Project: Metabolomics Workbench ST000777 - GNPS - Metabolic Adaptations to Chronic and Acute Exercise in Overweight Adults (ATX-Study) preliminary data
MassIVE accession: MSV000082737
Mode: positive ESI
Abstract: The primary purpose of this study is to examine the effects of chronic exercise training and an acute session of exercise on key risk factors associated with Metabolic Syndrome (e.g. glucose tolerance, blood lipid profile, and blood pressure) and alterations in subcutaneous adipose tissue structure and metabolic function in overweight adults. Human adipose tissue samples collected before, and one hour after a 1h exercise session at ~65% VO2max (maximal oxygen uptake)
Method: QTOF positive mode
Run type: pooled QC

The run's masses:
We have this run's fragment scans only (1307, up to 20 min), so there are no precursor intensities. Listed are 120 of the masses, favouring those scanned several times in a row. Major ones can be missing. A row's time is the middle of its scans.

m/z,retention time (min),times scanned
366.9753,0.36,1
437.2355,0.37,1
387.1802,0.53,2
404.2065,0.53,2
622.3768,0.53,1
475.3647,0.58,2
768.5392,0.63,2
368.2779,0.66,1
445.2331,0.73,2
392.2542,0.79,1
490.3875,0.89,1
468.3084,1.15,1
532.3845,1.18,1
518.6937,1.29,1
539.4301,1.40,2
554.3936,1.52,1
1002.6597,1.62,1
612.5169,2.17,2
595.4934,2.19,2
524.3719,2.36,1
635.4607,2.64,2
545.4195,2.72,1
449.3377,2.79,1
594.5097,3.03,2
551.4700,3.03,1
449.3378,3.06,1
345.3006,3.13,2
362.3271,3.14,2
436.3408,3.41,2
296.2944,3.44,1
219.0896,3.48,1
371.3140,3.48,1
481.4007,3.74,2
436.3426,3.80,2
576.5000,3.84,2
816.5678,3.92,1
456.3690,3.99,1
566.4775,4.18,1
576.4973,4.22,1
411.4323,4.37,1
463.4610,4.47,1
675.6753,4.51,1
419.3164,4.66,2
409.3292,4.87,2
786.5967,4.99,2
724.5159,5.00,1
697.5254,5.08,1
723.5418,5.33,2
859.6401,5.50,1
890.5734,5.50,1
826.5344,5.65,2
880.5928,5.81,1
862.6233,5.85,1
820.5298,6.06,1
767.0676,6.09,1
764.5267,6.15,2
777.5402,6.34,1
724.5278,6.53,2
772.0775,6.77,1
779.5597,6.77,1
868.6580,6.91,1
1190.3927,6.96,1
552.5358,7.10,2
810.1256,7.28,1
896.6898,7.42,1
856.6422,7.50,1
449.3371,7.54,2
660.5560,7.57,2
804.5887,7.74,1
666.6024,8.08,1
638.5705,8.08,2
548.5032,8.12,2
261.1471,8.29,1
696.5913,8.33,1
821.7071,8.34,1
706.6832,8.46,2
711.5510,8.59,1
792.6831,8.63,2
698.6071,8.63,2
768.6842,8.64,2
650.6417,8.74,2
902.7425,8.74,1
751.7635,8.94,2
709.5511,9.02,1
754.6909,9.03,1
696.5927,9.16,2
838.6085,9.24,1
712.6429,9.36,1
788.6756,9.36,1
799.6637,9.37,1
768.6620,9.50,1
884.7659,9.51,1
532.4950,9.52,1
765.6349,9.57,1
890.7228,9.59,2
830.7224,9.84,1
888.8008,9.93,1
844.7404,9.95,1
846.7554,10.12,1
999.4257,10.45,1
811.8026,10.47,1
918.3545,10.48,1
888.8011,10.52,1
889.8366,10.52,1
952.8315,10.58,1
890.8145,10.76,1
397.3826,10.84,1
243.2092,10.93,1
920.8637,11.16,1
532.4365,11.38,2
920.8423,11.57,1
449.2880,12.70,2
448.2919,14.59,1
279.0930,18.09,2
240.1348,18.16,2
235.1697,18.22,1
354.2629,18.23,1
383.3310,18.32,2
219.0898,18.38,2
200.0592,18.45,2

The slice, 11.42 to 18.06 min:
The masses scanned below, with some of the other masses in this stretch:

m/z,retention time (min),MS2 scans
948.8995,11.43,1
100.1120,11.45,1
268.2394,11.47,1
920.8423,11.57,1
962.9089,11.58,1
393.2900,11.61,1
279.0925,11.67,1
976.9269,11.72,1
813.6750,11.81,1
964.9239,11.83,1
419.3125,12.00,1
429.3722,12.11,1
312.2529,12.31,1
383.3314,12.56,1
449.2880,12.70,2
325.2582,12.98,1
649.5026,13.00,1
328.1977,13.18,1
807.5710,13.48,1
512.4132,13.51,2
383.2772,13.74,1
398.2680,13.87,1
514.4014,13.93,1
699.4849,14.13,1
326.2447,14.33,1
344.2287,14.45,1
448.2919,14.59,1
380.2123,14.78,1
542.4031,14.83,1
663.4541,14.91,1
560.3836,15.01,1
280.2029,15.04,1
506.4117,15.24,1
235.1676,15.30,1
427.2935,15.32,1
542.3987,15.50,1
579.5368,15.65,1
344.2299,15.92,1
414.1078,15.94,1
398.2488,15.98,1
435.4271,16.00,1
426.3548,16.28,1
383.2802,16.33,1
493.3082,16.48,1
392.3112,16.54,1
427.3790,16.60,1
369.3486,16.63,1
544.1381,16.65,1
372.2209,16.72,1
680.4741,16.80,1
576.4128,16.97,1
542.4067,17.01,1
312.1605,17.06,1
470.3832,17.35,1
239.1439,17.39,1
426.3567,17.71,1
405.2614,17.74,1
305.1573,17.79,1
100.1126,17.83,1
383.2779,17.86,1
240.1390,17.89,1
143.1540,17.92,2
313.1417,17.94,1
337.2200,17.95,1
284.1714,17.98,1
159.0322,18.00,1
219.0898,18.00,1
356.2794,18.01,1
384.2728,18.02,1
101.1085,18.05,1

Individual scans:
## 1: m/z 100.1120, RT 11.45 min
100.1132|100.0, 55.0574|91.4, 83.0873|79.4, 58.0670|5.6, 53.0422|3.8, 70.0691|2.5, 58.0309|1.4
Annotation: Best ion formula, uncertain: C6H14N+. This scan alone may not settle the call.

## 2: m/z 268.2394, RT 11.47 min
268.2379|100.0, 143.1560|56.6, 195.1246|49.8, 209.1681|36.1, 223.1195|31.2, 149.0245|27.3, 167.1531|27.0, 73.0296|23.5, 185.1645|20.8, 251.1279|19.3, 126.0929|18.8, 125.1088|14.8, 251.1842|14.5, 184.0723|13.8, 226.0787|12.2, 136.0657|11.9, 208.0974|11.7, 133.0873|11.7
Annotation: Unassigned.

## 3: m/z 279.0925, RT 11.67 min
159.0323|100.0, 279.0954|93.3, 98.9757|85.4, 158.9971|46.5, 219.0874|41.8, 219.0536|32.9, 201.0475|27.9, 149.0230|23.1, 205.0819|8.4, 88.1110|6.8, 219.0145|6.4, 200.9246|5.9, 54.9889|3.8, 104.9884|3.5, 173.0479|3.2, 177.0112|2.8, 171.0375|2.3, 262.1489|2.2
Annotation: Likely metal adduct ion.

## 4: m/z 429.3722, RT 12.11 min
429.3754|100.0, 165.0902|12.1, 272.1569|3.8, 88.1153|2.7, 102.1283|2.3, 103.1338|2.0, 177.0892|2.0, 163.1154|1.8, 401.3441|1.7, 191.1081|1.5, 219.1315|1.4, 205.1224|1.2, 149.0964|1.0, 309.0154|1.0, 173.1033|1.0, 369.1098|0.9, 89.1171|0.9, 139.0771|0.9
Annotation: Composition C29H49O2+; not identified further.

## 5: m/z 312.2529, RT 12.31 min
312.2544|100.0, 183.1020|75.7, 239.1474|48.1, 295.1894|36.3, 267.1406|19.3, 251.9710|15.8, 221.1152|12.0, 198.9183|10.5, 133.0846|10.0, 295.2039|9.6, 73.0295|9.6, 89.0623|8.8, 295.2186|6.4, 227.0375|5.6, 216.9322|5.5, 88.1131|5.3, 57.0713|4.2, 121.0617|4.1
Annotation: Best ion formula, uncertain: C18H34NO3+.

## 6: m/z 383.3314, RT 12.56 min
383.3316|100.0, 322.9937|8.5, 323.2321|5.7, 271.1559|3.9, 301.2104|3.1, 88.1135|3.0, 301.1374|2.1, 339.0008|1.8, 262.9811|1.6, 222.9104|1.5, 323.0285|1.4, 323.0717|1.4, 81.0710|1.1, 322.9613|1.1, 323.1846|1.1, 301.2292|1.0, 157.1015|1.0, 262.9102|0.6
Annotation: Small ions: 157.1015 C12H13+, 81.0710 C6H9+.

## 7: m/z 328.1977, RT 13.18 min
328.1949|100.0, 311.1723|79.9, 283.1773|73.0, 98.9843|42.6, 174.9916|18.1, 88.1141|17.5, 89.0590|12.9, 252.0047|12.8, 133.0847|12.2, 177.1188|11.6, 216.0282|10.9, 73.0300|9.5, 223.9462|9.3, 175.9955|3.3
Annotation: Losses from the precursor: NH3 to 311.1723, CH3NO to 283.1773. Small ions: 89.0590 C4H9O2+. Often a marker: 89.0590 (polyethylene glycol unit); isomers are possible.

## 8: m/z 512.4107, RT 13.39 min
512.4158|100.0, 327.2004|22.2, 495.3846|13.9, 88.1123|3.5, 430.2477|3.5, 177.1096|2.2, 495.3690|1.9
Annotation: Losses from the precursor: NH3 to 495.3846. Small ions: 88.1123 C5H14N+.

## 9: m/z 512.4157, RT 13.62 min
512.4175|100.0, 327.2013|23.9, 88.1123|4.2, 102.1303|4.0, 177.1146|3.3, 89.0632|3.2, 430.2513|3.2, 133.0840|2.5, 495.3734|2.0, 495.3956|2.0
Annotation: Best ion formula, uncertain: C26H58NO8+. This spectrum alone may not be enough to confirm it.
Peaks:
- 177.1146 = C11H15NO+•
- 327.2013 = C14H31O8+
- 512.4175 = C26H58NO8+ precursor
Possible structures for C26H54O8 [M+NH4]+ (probability):
- 39% Dodecylheptaglycol, CCCCCCCCCCCCOCCOCCOCCOCCOCCOCCOCCO
- 61% other

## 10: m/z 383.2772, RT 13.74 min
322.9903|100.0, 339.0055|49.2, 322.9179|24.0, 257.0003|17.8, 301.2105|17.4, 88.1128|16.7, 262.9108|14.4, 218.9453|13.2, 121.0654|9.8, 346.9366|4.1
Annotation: Small ions: 121.0654 C8H9O+, 88.1128 C5H14N+.

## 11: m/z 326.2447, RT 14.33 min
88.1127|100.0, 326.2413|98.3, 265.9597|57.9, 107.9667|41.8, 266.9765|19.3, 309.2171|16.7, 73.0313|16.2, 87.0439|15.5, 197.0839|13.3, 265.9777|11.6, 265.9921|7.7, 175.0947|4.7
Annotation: Small ions: 88.1127 C5H14N+, 87.0439 C4H7O2+.

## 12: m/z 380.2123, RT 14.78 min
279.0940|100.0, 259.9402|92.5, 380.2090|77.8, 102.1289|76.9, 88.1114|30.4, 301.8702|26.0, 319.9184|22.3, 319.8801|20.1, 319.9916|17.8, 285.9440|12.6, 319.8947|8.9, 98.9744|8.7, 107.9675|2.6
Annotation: Small ions: 102.1289 C6H16N+, 88.1114 C5H14N+.

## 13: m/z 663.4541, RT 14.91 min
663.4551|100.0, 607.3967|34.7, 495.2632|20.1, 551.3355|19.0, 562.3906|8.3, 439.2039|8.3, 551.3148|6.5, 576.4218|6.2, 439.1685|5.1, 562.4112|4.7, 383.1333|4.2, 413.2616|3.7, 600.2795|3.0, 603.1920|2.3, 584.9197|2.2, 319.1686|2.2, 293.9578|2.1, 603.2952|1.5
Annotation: Best ion formula, uncertain: C42H64O4P+. This scan alone may not settle the call.

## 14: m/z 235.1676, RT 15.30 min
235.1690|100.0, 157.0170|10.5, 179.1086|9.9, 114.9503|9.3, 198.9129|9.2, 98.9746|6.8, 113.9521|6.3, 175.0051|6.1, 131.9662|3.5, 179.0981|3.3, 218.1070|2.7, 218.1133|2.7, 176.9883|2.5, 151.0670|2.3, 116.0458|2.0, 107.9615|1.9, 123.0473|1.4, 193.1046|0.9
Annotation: Best ion formula, uncertain: C15H23O2+. This spectrum alone may not be enough to confirm it.

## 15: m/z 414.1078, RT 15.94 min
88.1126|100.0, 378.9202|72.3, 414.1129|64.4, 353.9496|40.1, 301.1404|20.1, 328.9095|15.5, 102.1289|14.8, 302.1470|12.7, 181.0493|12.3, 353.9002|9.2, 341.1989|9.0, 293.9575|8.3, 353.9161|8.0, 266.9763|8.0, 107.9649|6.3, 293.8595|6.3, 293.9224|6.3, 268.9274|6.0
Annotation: Small ions: 102.1289 C6H16N+, 88.1126 C5H14N+.

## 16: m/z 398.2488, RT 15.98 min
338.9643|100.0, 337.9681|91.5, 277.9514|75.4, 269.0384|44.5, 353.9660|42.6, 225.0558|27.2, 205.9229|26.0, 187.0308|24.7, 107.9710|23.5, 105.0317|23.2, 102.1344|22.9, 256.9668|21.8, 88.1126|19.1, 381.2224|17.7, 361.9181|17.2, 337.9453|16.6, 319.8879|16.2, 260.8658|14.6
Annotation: Losses from the precursor: NH3 to 381.2224. Small ions: 88.1126 C5H14N+.

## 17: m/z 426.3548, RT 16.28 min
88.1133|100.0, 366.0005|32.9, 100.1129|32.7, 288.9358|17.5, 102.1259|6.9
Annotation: Small ions: 100.1129 C6H14N+, 88.1133 C5H14N+.

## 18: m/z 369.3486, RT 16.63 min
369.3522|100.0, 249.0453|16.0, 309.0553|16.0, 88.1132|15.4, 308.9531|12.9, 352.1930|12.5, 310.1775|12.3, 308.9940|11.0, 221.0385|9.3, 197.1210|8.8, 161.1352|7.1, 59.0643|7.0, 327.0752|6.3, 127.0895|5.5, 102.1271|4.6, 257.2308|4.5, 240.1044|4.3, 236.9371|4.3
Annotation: Small ions: 102.1271 C6H16N+, 88.1132 C5H14N+.

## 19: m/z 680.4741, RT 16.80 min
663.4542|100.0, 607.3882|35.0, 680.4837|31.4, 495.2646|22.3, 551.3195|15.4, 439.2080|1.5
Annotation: Tentative formulas, best first: C35H70NO9S+, score 0.13.

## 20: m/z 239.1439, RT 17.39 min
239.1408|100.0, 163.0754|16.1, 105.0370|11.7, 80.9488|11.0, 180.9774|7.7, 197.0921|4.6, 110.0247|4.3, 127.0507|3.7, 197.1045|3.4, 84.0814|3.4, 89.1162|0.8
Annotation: Not annotated.

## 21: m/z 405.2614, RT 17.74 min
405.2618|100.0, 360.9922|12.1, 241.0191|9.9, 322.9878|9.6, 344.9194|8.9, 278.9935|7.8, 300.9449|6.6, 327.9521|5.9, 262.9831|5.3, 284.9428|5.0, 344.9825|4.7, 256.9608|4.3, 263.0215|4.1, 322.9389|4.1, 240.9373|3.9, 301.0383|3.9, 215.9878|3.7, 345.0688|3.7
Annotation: Best ion formula, uncertain: C22H38NaO5+.

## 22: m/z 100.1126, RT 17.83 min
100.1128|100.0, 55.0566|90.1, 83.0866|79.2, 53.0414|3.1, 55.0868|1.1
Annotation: Composition C6H14N+; not identified further.

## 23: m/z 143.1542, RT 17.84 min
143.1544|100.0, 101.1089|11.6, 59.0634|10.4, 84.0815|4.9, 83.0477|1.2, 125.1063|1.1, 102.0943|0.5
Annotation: Best ion formula, uncertain: C8H19N2+. This scan alone may not settle the call.

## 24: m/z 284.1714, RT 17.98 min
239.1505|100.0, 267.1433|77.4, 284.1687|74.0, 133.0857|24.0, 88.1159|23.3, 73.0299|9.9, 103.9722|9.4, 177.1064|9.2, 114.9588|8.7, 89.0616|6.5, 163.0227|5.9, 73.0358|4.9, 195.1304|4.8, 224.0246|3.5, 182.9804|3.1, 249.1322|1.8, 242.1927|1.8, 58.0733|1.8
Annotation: Losses from the precursor: CH3NO to 239.1505. Tentative formulas, best first: C11H26NO7+, score 0.48.

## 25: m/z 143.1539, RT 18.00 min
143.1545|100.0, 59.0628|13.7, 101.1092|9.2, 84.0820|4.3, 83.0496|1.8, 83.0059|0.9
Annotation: Best ion formula, uncertain: C8H19N2+. This scan alone may not settle the call.

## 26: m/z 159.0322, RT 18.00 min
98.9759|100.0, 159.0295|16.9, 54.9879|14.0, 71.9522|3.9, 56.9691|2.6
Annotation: Likely inorganic or metal-containing ion.

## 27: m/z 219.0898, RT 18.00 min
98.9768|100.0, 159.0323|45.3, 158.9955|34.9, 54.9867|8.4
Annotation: Likely metal adduct ion.

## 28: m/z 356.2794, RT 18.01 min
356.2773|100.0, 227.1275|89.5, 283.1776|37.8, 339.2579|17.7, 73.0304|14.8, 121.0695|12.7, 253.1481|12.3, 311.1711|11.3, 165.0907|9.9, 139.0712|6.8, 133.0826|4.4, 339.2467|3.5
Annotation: Tentative formulas, best first: C20H38NO4+, score 0.57. If C20H38NO4+: fragments: 227.1275 C12H19O4+, 165.0907 C10H13O2+.

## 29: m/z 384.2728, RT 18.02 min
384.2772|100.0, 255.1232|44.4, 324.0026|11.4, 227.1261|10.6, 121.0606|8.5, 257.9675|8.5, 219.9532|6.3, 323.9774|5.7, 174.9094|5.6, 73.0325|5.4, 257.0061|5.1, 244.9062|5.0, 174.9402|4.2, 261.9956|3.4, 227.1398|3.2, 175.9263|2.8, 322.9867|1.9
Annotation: Best ion formula, uncertain: C21H38NO5+. This scan alone may not settle the call.

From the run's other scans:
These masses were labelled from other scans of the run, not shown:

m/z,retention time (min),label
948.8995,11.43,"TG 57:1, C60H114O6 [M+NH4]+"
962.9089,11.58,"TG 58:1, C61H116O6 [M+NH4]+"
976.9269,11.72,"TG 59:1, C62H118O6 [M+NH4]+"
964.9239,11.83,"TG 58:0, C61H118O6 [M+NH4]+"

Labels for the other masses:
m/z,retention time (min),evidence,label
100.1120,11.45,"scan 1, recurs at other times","tentatively C6H14N+ (perhaps background, or a peak's tail)"
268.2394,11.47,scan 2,no label
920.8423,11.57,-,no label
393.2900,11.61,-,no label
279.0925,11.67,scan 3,probably a metal adduct ion
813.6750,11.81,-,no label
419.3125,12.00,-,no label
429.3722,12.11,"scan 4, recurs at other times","probably C29H49O2+ (perhaps background, or a peak's tail)"
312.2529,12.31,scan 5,tentatively C18H34NO3+
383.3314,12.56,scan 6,no label
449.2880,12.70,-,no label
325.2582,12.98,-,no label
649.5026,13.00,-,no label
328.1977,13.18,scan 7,no label
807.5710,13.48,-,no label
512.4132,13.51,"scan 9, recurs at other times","tentatively C26H58NO8+ (perhaps background, or a peak's tail)"
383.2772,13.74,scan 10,no label
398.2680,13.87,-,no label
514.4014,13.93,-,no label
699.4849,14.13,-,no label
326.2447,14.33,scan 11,no label
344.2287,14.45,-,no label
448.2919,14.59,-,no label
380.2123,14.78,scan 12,no label
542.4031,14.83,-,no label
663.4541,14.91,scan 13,tentatively C42H64O4P+
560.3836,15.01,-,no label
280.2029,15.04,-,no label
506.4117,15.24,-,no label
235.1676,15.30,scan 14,tentatively C15H23O2+
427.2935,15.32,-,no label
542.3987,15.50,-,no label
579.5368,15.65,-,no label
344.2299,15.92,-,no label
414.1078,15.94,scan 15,no label
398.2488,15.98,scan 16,no label
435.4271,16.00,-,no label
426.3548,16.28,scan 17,no label
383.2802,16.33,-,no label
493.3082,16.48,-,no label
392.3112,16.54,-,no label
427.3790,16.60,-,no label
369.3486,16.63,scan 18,no label
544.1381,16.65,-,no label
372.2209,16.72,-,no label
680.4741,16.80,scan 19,no label
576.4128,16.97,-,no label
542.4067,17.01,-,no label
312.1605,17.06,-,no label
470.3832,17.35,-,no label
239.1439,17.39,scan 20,no label
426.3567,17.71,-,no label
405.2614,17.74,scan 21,tentatively C22H38NaO5+
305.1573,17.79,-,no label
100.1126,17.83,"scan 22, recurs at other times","probably C6H14N+ (perhaps background, or a peak's tail)"
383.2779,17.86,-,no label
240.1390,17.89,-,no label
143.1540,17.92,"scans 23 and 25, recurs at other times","tentatively C8H19N2+ (perhaps background, or a peak's tail)"
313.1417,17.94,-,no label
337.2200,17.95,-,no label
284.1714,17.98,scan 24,no label
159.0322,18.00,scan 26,probably an inorganic or metal-containing ion
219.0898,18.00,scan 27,probably a metal adduct ion
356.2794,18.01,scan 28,no label
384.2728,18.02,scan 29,tentatively C21H38NO5+
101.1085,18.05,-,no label